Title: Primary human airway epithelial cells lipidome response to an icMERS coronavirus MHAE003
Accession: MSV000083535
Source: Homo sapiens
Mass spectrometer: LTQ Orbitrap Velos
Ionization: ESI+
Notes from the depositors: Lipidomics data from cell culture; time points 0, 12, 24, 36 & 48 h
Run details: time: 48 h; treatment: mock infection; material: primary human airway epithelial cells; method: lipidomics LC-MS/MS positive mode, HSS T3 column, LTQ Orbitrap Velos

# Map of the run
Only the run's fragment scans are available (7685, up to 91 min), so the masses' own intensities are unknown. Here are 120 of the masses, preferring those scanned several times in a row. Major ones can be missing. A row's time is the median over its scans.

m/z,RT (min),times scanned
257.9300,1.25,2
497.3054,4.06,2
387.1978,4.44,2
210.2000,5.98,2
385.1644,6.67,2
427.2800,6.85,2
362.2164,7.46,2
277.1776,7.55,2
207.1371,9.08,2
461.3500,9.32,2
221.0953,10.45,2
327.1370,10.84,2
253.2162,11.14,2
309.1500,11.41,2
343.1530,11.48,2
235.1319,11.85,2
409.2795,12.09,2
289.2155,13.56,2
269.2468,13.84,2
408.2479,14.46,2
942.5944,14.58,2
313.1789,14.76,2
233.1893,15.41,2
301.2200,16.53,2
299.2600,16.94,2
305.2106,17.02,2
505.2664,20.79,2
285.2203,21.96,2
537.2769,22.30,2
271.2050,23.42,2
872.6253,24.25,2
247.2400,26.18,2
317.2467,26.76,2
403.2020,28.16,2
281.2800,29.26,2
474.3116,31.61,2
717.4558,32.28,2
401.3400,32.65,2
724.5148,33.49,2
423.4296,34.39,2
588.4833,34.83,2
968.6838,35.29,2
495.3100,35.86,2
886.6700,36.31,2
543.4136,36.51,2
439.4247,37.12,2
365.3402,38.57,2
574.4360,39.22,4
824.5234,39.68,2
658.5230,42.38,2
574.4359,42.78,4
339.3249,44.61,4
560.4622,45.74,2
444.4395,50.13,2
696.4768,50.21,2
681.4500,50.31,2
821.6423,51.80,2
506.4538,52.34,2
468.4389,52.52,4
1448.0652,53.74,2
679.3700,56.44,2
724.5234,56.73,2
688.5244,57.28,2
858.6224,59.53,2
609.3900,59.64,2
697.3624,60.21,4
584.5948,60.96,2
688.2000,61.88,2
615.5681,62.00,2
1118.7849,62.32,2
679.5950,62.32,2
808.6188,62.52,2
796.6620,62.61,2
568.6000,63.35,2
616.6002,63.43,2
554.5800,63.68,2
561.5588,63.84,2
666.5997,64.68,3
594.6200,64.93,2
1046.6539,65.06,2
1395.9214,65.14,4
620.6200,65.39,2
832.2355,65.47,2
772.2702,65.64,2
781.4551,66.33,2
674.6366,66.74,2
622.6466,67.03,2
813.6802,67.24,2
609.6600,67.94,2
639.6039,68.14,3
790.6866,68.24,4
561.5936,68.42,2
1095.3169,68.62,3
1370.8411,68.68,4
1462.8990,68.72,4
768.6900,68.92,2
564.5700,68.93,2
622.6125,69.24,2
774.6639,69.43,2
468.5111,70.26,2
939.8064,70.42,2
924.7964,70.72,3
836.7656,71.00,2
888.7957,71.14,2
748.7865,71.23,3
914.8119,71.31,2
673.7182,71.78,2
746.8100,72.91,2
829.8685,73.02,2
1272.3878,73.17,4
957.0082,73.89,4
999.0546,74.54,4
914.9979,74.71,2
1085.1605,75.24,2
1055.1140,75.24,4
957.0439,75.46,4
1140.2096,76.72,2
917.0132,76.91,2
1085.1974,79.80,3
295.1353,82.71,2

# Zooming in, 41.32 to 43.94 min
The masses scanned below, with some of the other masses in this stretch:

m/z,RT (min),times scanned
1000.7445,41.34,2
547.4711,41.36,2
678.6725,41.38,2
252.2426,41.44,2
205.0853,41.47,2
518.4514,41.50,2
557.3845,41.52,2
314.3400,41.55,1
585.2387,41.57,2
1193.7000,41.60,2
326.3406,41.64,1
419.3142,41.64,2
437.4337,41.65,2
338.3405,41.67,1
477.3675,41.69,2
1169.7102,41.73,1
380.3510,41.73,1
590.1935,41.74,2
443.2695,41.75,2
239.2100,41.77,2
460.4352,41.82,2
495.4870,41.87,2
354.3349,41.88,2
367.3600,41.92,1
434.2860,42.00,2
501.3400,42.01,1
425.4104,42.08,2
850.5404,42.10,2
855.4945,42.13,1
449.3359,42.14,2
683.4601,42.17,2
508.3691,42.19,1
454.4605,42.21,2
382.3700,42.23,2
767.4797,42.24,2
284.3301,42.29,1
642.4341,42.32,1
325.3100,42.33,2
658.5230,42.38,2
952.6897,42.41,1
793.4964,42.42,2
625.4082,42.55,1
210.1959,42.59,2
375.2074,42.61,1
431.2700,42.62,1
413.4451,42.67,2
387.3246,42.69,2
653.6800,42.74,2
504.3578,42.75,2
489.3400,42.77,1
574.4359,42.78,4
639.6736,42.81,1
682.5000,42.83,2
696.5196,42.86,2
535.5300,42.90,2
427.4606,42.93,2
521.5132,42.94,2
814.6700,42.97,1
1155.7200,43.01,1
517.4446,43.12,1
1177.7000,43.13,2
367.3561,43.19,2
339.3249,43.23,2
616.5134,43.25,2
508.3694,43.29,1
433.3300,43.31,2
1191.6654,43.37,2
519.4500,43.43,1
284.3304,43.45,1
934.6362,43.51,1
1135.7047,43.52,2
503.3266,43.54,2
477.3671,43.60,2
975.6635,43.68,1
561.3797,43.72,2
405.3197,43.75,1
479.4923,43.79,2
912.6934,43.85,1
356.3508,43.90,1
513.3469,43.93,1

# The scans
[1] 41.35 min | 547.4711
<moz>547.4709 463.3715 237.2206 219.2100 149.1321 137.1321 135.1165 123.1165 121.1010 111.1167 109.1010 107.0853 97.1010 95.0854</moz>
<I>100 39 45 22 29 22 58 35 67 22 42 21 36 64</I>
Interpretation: Ion C35H63O4+, likely [M+H-H2O]+ of C35H64O5; structure open. Confidence 0.90.
Peak formulas, by exact mass: m/z 95.0854 C7H11+; m/z 97.1010 C7H13+; m/z 107.0853 C8H11+; m/z 109.1010 C8H13+; m/z 111.1167 C8H15+; m/z 121.1010 C9H13+; m/z 123.1165 C9H15+; m/z 135.1165 C10H15+; m/z 137.1321 C10H17+; m/z 149.1321 C11H17+; m/z 219.2100 C16H27+; m/z 237.2206 C16H29O+; m/z 547.4709 C35H63O4+ (precursor)

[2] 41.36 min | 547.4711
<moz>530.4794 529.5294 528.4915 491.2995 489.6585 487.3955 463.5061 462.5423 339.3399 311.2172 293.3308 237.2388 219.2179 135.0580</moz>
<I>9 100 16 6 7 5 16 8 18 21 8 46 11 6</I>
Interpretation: Composition C35H63O4+; not identified further. This scan alone may not settle the call. Some main peaks are unassigned, so the spectrum may be mixed.

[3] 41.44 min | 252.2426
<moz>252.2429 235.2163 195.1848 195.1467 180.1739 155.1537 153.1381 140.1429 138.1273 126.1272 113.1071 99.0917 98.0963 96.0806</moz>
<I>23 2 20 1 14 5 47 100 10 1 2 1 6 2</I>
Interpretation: Ion C15H30N3+, likely [M+H]+ of C15H29N3; structure open. Confidence 0.98.
Peak formulas, by exact mass: m/z 98.0963 C6H12N+; m/z 138.1273 C9H16N+; m/z 140.1429 C9H18N+; m/z 153.1381 C9H17N2+ loss of C6H13N; m/z 155.1537 C9H19N2+ loss of C6H11N; m/z 180.1739 C12H22N+ loss of C3H8N2; m/z 195.1848 C12H23N2+ loss of C3H7N; m/z 252.2429 C15H30N3+ (precursor)

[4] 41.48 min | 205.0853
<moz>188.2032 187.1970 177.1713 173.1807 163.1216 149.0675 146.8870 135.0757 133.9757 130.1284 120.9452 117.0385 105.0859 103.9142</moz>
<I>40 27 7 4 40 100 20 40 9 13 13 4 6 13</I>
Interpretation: Ion formula probably C12H13O3+. This scan alone may not settle the call. Some main peaks are unassigned, so the spectrum may be mixed.

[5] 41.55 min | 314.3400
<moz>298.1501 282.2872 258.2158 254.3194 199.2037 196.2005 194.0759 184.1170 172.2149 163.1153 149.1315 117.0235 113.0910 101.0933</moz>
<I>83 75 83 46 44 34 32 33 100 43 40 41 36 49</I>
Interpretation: Mass differences fit C2H4O2 to 254.3194.

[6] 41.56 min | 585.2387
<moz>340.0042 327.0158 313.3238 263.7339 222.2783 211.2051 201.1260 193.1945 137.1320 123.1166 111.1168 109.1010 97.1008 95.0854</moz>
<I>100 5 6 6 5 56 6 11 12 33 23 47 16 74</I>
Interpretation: Small ions: 137.1320 C10H17+, 123.1166 C9H15+, 111.1168 C8H15+, 109.1010 C8H13+, 97.1008 C7H13+, 95.0854 C7H11+. Formula candidates: C28H38N2NaO10+, score 0.16.

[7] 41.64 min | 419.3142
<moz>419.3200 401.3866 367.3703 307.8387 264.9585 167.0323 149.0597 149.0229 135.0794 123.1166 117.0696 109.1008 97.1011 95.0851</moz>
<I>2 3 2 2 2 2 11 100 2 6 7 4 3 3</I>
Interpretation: Ion C26H43O4+, likely [M+H]+ of C26H42O4; structure open. Confidence 0.78.
Peak formulas, by exact mass: m/z 109.1008 C8H13+; m/z 117.0696 C9H9+; m/z 123.1166 C9H15+; m/z 149.0229 C8H5O3+; m/z 149.0597 C9H9O2+
Ranked candidates for C26H42O4 [M+H]+: Diisononyl phthalate, CC(C)CCCCCCOC(=O)c1ccccc1C(=O)OCCCCCCC(C)C (0.13); Octyl decyl phthalate, CCCCCCCCCCOC(=O)c1ccccc1C(=O)OCCCCCCCC (0.06); Dinonyl phthalate, CCCCCCCCCOC(=O)c1ccccc1C(=O)OCCCCCCCCC (0.05); bis(2-ethylheptyl) benzene-1,2-dicarboxylate, CCCCCC(CC)COC(=O)c1ccccc1C(=O)OCC(CC)CCCCC (0.04); 1-O-dodecyl 2-O-(4-methylpentyl) benzene-1,2-dicarboxylate, CCCCCCCCCCCCOC(=O)c1ccccc1C(=O)OCCCC(C)C (0.04); not listed (0.68)

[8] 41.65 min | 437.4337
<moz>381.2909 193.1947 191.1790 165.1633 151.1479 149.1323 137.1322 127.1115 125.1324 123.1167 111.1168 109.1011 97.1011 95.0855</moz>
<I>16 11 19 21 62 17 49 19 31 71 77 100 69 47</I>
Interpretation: Ion C29H57O2+, likely [M+H]+ of C29H56O2; structure open. Confidence 0.86.
Peak formulas, by exact mass: m/z 95.0855 C7H11+; m/z 97.1011 C7H13+; m/z 109.1011 C8H13+; m/z 111.1168 C8H15+; m/z 123.1167 C9H15+; m/z 125.1324 C9H17+; m/z 127.1115 C8H15O+; m/z 137.1322 C10H17+; m/z 149.1323 C11H17+; m/z 151.1479 C11H19+; m/z 165.1633 C12H21+; m/z 191.1790 C14H23+; m/z 193.1947 C14H25+

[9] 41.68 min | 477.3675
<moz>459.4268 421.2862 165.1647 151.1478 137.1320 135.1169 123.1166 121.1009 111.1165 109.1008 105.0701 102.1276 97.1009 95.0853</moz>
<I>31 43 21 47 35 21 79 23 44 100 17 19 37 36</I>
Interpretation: Small ions: 151.1478 C11H19+, 137.1320 C10H17+, 135.1169 C10H15+, 123.1166 C9H15+, 121.1009 C9H13+, 111.1165 C8H15+, 109.1008 C8H13+, 105.0701 C8H9+, 102.1276 C6H16N+, 97.1009 C7H13+, 95.0853 C7H11+. Formula candidates: C28H49N2O4+, score 0.18.

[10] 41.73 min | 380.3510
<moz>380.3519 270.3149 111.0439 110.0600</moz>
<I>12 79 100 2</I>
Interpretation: Ion C24H46NO2+, likely [M+H]+ of C24H45NO2; structure open. Confidence 0.92.
Peak formulas, by exact mass: m/z 111.0439 C6H7O2+; m/z 270.3149 C18H40N+; m/z 380.3519 C24H46NO2+ (precursor)
Ranked candidates for C24H45NO2 [M+H]+: CCCCCCCCCCCCCCCCCCNCc1ccc(CO)o1 (in silico) (0.23); not listed (0.77)

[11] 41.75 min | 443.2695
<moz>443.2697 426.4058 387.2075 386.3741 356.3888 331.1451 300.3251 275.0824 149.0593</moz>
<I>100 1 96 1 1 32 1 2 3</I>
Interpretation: Mass differences fit C4H8 to 387.2075. Formula candidates: C28H40ClO2+, score 0.09.

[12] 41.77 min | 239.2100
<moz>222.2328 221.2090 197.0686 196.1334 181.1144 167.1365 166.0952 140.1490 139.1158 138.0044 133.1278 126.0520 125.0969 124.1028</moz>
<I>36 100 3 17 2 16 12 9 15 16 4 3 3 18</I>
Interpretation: Composition C14H27N2O+; not identified further. This scan alone may not settle the call. Some main peaks are unassigned, so the spectrum may be mixed.

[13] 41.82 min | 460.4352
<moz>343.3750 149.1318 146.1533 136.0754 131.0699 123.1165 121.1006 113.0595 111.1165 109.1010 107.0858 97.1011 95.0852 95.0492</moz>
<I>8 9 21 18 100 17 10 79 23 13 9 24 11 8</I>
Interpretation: Formula candidates: C27H58NO4+, score 0.63. If C27H58NO4+: peaks explained: 149.1318 C11H17+, 131.0699 C6H11O3+, 123.1165 C9H15+, 121.1006 C9H13+, 113.0595 C6H9O2+, 111.1165 C8H15+, 109.1010 C8H13+, 107.0858 C8H11+, 97.1011 C7H13+, 95.0852 C7H11+, 95.0492 C6H7O+.

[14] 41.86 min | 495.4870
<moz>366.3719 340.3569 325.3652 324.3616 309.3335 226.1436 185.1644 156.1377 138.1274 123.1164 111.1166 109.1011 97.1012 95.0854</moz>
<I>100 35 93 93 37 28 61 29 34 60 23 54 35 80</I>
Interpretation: Small ions: 138.1274 C9H16N+, 123.1164 C9H15+, 111.1166 C8H15+, 109.1011 C8H13+, 97.1012 C7H13+, 95.0854 C7H11+.

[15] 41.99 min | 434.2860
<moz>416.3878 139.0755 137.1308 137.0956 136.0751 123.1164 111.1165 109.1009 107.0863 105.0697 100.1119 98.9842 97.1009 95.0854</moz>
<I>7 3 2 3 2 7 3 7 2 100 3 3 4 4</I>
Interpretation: Small ions: 123.1164 C9H15+, 109.1009 C8H13+, 105.0697 C8H9+. Formula candidates: C25H40NO5+, score 0.17.

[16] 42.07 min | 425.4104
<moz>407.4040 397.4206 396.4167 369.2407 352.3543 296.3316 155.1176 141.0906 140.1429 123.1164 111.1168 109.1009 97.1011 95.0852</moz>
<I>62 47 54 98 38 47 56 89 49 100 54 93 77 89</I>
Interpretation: Small ions: 140.1429 C9H18N+, 123.1164 C9H15+, 111.1168 C8H15+, 109.1009 C8H13+, 97.1011 C7H13+, 95.0852 C7H11+.

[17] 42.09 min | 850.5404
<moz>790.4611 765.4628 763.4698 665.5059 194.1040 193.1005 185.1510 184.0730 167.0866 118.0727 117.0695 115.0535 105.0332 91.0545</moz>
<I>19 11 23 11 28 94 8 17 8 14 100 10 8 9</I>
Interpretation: Small ions: 117.0695 C9H9+, 115.0535 C9H7+, 91.0545 C7H7+.

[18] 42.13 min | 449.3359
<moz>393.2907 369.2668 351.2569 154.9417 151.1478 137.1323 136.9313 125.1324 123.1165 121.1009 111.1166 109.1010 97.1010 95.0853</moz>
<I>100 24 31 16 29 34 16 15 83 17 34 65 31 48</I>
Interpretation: Formula candidates: C26H45N2O4+, score 0.53; C24H50O5P+, score 0.09. If right, neutral C26H44N2O4, [M+H]+. If C26H45N2O4+: fragments: 151.1478 C11H19+, 137.1323 C10H17+, 125.1324 C9H17+, 123.1165 C9H15+, 121.1009 C9H13+, 111.1166 C8H15+, 109.1010 C8H13+, 97.1010 C7H13+, 95.0853 C7H11+.

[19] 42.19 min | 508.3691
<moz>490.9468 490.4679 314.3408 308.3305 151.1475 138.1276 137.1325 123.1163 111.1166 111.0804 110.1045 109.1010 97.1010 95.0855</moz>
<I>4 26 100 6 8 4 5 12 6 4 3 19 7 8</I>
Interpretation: Small ions: 151.1475 C11H19+, 123.1163 C9H15+, 111.1166 C8H15+, 109.1010 C8H13+, 97.1010 C7H13+, 95.0855 C7H11+.

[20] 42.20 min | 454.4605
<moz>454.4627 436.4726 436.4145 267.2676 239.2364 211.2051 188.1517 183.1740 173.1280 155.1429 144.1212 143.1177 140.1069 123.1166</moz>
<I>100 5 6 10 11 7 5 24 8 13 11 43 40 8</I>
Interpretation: Small ions: 123.1166 C9H15+.

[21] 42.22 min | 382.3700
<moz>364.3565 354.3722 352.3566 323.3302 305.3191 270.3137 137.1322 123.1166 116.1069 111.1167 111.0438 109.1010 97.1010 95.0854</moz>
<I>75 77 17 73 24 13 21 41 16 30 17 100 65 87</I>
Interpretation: Small ions: 137.1322 C10H17+, 123.1166 C9H15+, 111.1167 C8H15+, 109.1010 C8H13+, 97.1010 C7H13+, 95.0854 C7H11+.

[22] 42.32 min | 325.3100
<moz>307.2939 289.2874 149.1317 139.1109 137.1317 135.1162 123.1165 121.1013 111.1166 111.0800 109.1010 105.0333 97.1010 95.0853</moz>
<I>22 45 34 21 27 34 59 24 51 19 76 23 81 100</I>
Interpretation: Ion C21H41O2+, likely [M+H]+ of C21H40O2; structure open. Confidence 0.85.
Peak formulas, by exact mass: m/z 95.0853 C7H11+; m/z 97.1010 C7H13+; m/z 109.1010 C8H13+; m/z 111.0800 C7H11O+; m/z 111.1166 C8H15+; m/z 121.1013 C9H13+; m/z 123.1165 C9H15+; m/z 135.1162 C10H15+; m/z 137.1317 C10H17+; m/z 139.1109 C9H15O+; m/z 149.1317 C11H17+; m/z 289.2874 C21H37+ loss of 2 H2O

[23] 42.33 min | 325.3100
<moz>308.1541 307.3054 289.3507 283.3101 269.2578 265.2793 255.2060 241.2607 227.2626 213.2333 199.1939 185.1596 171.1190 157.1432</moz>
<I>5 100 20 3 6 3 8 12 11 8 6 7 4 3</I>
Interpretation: Composition C21H41O2+; not identified further. This scan alone may not settle the call. Some main peaks are unassigned, so the spectrum may be mixed.

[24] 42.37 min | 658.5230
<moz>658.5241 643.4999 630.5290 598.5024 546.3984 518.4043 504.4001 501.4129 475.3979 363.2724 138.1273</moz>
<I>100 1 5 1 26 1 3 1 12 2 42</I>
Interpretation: Likely inorganic or metal-containing ion. This scan alone may not settle the call. Confidence 0.65.

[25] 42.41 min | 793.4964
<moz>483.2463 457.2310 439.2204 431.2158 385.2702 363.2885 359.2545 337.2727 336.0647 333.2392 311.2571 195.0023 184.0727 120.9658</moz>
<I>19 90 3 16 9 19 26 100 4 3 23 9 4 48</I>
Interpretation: Ion formula probably C42H75NaO10P+.
Peak formulas, by exact mass: m/z 195.0023 C3H9NaO6P+; m/z 311.2571 C19H35O3+; m/z 359.2545 C21H36NaO3+

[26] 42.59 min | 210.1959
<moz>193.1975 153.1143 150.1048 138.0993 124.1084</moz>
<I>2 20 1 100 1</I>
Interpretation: Composition C12H24N3+; not identified further. This scan alone may not settle the call. Some main peaks are unassigned, so the spectrum may be mixed.

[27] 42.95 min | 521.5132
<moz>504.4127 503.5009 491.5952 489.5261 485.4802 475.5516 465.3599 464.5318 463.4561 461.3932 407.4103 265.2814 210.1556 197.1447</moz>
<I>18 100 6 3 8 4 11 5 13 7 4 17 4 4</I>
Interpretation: Formula candidates: C32H65N4O+, score 0.14.

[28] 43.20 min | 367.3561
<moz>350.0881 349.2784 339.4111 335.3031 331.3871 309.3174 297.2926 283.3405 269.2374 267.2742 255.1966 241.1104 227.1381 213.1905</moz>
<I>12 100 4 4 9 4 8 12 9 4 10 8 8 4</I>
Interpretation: Ion formula probably C24H47O2+. Some main peaks are unassigned, so the spectrum may be mixed.

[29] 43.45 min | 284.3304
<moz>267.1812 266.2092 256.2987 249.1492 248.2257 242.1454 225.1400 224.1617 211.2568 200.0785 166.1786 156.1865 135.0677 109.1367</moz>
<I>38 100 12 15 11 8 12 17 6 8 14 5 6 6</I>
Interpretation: Ion formula probably C19H42N+. Some main peaks are unassigned, so the spectrum may be mixed.

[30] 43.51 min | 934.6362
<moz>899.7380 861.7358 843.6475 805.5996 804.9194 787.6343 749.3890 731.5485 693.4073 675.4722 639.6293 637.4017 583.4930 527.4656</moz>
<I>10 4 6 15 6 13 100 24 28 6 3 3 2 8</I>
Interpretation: Ion formula probably C56H88NO10+. This scan alone may not settle the call. Some main peaks are unassigned, so the spectrum may be mixed.

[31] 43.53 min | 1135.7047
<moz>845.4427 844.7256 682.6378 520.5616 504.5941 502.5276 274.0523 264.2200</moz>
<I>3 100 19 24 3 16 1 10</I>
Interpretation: Ion C57H103N2O20+, likely [M+H-H2O]+ of C57H104N2O21; structure open. This scan alone may not settle the call. Confidence 0.75.
Peak formulas, by exact mass: m/z 682.6378 C45H82N2O2+•; m/z 844.7256 C49H98NO9+
Ranked candidates for C57H104N2O21 [M+H-H2O]+: GM3 d18:1/16:0, CCCCCCCCCCCCCC=CC(O)C(COC1OC(CO)C(OC2OC(CO)C(O)C(OC3(C(=O)O)CC(O)C(NC(C)=O)C(C(O)C(O)CO)O3)C2O)C(O)C1O)NC(=O)CCCCCCCCCCCCCCC (0.21); not listed (0.79)

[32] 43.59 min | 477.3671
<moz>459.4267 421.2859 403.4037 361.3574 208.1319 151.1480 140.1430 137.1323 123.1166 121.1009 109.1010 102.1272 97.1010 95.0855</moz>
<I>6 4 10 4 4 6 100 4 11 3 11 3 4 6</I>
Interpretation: Small ions: 151.1480 C11H19+, 140.1430 C9H18N+, 123.1166 C9H15+, 109.1010 C8H13+, 95.0855 C7H11+. Formula candidates: C28H49N2O4+, score 0.45.

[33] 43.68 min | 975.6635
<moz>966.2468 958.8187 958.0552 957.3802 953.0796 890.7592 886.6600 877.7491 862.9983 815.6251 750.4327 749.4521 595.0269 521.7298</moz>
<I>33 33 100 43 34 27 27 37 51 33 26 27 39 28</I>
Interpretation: Ion formula probably C58H91N2O10+. Another ion of the same compound would help confirm this. Some main peaks are unassigned, so the spectrum may be mixed.

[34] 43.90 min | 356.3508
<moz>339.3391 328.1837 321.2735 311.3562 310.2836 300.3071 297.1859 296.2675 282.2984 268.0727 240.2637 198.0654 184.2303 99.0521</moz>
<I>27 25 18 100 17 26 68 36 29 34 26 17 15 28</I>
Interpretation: Composition C22H46NO2+; not identified further.

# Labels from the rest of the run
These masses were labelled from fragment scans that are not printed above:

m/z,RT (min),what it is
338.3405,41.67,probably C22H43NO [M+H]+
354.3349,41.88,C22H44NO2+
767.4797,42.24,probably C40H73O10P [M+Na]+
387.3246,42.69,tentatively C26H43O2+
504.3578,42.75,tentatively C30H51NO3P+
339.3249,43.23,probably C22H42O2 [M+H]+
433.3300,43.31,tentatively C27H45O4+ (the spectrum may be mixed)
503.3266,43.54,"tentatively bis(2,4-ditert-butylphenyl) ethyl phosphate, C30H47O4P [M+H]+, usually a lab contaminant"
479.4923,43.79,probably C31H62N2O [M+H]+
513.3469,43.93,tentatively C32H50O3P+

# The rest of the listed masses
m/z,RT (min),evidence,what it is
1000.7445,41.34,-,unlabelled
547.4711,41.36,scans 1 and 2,probably C35H64O5 [M+H-H2O]+
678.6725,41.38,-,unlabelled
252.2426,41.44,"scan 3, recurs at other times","probably C15H29N3 [M+H]+ (perhaps background, or a peak's tail)"
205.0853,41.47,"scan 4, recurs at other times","tentatively C12H13O3+ (the spectrum may be mixed) (perhaps background, or a peak's tail)"
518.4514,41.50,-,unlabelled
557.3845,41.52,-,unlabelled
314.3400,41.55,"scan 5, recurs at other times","unlabelled (perhaps background, or a peak's tail)"
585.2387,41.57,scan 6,unlabelled
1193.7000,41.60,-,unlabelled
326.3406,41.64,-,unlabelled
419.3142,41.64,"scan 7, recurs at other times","probably C26H42O4 [M+H]+ (perhaps background, or a peak's tail)"
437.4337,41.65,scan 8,probably C29H56O2 [M+H]+
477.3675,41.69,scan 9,unlabelled
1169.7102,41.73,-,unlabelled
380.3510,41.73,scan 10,probably C24H45NO2 [M+H]+
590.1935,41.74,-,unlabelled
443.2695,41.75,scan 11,unlabelled
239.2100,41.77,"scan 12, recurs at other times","probably C14H27N2O+ (the spectrum may be mixed) (perhaps background, or a peak's tail)"
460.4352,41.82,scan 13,unlabelled
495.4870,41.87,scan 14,unlabelled
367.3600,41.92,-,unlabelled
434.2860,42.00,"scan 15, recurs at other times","unlabelled (perhaps background, or a peak's tail)"
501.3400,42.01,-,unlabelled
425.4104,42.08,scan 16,unlabelled
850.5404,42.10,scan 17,unlabelled
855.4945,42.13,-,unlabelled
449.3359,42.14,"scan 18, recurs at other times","unlabelled (perhaps background, or a peak's tail)"
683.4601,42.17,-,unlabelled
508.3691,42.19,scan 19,unlabelled
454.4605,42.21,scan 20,unlabelled
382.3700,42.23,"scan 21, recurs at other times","unlabelled (perhaps background, or a peak's tail)"
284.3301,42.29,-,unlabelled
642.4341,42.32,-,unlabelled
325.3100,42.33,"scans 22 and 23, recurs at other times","probably C21H40O2 [M+H]+ (perhaps background, or a peak's tail)"
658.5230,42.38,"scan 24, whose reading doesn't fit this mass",unlabelled
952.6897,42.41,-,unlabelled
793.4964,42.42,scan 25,tentatively C42H75NaO10P+
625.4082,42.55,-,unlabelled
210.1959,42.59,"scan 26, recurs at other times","probably C12H24N3+ (the spectrum may be mixed) (perhaps background, or a peak's tail)"
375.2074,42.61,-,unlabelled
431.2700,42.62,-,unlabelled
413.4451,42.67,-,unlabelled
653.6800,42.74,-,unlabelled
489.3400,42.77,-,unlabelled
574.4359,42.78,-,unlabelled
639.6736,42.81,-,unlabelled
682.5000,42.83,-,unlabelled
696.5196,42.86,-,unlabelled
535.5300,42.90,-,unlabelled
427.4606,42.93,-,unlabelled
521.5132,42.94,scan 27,unlabelled
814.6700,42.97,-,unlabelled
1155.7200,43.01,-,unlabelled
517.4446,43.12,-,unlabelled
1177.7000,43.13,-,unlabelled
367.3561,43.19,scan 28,tentatively C24H47O2+ (the spectrum may be mixed)
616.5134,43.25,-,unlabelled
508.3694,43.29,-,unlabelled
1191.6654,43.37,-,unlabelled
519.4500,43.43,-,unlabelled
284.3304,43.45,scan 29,tentatively C19H42N+ (the spectrum may be mixed)
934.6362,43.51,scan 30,tentatively C56H88NO10+ (the spectrum may be mixed)
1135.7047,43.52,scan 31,probably C57H104N2O21 [M+H-H2O]+
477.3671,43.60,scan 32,unlabelled
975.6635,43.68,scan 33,tentatively C58H91N2O10+ (the spectrum may be mixed)
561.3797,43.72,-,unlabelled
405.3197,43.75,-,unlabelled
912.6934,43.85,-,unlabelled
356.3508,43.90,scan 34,probably C22H46NO2+